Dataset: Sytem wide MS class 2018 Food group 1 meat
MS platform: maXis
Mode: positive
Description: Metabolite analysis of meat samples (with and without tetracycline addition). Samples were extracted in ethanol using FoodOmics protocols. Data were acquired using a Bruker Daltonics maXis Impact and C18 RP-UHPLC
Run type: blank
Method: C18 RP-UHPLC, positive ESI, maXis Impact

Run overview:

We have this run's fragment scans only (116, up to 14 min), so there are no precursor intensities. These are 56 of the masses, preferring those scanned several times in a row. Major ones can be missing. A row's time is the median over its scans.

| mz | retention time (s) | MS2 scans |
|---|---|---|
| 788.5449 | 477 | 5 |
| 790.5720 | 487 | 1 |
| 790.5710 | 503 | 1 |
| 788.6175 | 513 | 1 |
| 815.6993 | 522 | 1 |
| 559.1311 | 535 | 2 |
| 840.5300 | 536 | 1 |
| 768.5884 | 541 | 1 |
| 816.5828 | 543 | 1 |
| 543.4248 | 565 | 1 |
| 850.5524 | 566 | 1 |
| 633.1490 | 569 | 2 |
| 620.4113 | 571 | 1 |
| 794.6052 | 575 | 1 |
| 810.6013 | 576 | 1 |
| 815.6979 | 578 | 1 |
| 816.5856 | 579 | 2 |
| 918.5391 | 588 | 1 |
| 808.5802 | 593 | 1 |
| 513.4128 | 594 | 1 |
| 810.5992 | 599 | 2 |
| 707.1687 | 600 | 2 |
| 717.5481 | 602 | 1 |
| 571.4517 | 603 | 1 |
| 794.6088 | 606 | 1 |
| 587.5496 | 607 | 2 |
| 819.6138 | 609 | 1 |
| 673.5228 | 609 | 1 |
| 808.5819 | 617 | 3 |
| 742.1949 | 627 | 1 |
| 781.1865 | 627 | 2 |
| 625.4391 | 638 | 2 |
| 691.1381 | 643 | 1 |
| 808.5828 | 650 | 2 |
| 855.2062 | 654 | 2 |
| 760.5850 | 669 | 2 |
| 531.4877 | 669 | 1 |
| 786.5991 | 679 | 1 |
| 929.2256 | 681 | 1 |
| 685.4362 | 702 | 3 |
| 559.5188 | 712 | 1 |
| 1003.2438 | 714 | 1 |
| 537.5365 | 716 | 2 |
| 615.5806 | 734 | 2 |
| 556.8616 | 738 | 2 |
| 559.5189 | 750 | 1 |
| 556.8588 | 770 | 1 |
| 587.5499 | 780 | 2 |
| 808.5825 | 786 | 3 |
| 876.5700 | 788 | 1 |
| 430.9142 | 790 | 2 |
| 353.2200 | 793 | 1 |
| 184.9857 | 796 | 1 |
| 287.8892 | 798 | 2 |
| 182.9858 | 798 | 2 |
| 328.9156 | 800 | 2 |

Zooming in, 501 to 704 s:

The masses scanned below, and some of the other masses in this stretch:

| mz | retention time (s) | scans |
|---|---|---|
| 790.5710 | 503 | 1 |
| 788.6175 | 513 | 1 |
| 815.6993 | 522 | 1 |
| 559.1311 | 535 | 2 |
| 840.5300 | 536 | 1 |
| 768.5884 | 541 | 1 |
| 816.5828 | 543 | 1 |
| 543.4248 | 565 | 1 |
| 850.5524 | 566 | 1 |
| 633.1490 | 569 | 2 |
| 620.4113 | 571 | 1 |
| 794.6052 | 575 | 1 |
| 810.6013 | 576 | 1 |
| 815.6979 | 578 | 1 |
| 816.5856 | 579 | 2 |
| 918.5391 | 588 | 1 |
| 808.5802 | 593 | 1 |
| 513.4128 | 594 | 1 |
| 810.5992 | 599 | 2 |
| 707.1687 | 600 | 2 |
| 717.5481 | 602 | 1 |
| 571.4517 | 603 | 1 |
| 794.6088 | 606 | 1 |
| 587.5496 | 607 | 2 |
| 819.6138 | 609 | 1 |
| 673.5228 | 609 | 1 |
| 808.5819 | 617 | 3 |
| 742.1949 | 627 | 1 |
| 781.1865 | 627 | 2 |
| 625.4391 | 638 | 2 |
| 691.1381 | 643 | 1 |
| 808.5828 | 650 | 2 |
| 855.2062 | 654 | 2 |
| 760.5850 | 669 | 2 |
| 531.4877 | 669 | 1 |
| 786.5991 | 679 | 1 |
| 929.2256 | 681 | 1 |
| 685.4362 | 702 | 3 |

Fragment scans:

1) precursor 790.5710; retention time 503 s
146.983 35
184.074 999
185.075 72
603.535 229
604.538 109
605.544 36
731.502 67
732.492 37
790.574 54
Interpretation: Ion formula probably C44H82NNaO7P+. Another ion of the same compound would help confirm this.
Assigned peaks:
- m/z 790.574 precursor
- m/z 731.502 C41H73NaO7P+

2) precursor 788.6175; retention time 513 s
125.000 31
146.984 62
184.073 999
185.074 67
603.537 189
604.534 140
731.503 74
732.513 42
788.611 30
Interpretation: Likely the lipid PC 36:1 (C44H86NO8P, [M+H]+).
Assigned peaks:
- m/z 788.611 precursor
- m/z 603.537 C39H71O4+

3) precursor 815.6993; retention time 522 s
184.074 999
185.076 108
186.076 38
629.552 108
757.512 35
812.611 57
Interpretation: Likely formula C47H95N2O6P ([M+H]+, ion C47H96N2O6P+). This scan alone may not settle the call.

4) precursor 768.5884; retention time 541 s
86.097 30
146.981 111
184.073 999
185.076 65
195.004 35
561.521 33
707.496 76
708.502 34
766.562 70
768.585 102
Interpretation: Tentatively the lipid PC O-36:4 (C44H82NO7P, [M+H]+). This scan alone may not settle the call.

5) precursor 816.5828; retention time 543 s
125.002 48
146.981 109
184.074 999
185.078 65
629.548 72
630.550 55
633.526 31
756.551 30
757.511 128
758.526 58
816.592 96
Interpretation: Ion formula probably C46H84NNaO7P+. Class: Glycerophospholipids.
Assigned peaks:
- m/z 816.592 precursor
- m/z 757.511 C43H75NaO7P+

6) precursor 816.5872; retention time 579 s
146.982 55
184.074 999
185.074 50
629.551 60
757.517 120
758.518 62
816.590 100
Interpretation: Ion formula probably C46H84NNaO7P+.
Assigned peaks:
- m/z 816.590 precursor
- m/z 757.517 C43H75NaO7P+

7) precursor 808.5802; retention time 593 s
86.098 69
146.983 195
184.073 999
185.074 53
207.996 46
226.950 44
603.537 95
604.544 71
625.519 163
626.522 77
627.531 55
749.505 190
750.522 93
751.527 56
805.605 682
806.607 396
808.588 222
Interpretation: Ion formula probably C44H84NNaO8P+. Another ion of the same compound would help confirm this.
Assigned peaks:
- m/z 808.588 precursor
- m/z 751.527 C41H77NaO8P+
- m/z 627.531 C39H72NaO4+
- m/z 603.537 C39H71O4+

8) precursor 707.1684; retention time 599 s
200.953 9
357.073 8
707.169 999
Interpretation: Reads as siloxane background ion. This scan alone may not settle the call.

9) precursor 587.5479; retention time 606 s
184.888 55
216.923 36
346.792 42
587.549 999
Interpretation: Reads as inorganic or metal-containing ion. This scan alone may not settle the call.

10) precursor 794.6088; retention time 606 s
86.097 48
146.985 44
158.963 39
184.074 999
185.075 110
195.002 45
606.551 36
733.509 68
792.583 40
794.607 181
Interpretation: Ion formula probably C46H85NO7P+. Class: Glycerophospholipids.
Assigned peaks:
- m/z 794.607 precursor
- m/z 86.097 C5H12N+

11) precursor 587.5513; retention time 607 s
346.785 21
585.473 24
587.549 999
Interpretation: Composition C36H72N2NaO2+; not identified further. Another ion of the same compound would help confirm this.

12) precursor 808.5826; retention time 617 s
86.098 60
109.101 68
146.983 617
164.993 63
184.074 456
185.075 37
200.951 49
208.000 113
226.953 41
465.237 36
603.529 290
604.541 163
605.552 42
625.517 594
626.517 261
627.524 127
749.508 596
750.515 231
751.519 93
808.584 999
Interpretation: Composition C44H84NNaO8P+; not identified further. Class: Glycerophospholipids.
Assigned peaks:
- m/z 808.584 precursor
- m/z 750.515 C41H76NaO8P+•
- m/z 749.508 C41H75NaO8P+
- m/z 605.552 C39H73O4+
- m/z 465.237 C23H39NaO6P+
- m/z 164.993 C2H7NaO5P+
- m/z 109.101 C8H13+

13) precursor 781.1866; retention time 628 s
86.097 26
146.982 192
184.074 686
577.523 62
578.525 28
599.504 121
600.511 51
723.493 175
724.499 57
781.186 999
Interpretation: Reads as siloxane background ion. This scan alone may not settle the call.

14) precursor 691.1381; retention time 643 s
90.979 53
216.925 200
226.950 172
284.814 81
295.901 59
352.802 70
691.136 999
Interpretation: Reads as inorganic or metal-containing ion.

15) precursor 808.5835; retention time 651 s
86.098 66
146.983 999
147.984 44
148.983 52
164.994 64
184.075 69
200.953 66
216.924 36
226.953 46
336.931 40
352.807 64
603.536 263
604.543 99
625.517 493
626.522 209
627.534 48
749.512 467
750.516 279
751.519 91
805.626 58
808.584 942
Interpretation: Likely formula C44H84NO8P ([M+Na]+, ion C44H84NNaO8P+). Class: Glycerophospholipids.
Assigned peaks:
- m/z 808.584 precursor
- m/z 750.516 C41H76NaO8P+•
- m/z 749.512 C41H75NaO8P+

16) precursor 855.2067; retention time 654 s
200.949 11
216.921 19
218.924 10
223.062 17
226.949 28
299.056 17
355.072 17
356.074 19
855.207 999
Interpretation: Reads as siloxane background ion. This scan alone may not settle the call.

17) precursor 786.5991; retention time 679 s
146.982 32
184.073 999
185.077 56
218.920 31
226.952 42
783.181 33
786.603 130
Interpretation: Ion formula probably C44H85NO8P+. Class: Glycerophospholipids. This scan alone may not settle the call.

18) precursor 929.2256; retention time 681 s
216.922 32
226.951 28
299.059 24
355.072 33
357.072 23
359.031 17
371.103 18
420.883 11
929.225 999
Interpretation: Reads as siloxane background ion. This scan alone may not settle the call.

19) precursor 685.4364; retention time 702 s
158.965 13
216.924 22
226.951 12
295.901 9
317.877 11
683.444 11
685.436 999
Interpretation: Composition C42H63NaO4P+; not identified further. Another ion of the same compound would help confirm this.

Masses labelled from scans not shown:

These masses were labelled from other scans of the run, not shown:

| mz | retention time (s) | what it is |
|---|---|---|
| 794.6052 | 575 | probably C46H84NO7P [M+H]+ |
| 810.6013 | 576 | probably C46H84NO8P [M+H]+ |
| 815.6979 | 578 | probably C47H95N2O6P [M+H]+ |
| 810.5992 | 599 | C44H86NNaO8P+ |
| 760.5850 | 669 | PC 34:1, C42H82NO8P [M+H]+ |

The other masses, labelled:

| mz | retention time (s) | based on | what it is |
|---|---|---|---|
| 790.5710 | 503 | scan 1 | tentatively C44H82NNaO7P+ |
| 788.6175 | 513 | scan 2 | likely PC 36:1, C44H86NO8P [M+H]+ |
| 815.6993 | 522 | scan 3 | probably C47H95N2O6P [M+H]+ |
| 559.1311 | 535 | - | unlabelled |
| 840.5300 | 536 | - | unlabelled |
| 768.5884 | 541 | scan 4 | tentatively PC O-36:4, C44H82NO7P [M+H]+ |
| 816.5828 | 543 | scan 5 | tentatively C46H84NNaO7P+ |
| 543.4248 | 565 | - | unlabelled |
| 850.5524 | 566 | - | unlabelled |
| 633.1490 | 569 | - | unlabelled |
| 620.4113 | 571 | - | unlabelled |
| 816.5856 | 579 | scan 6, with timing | probably [M+Na]+ of the molecule that gives 794.6052 (C46H84NO7P) |
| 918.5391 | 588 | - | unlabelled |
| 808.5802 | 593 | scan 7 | tentatively C44H84NNaO8P+ |
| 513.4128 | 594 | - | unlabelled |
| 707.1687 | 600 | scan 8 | probably a siloxane background ion |
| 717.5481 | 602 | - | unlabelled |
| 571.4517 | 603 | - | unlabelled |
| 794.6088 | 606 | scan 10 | tentatively C46H85NO7P+ |
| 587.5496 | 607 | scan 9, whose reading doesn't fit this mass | unlabelled |
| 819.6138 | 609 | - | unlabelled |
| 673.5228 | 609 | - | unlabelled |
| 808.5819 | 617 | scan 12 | C44H84NNaO8P+ |
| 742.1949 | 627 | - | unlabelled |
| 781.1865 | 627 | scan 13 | probably a siloxane background ion |
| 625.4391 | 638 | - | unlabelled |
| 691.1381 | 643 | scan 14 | probably an inorganic or metal-containing ion |
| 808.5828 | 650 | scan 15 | probably C44H84NO8P [M+Na]+ |
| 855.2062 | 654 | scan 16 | probably a siloxane background ion |
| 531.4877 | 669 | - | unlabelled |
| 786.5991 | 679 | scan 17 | tentatively C44H85NO8P+ |
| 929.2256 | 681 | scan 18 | probably a siloxane background ion |
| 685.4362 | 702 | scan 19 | probably C42H63NaO4P+ |

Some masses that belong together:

- At 575 s, 2 masses probably come from one molecule, C46H84NO7P: 794.6052 [M+H]+ and 816.5856 [M+Na]+.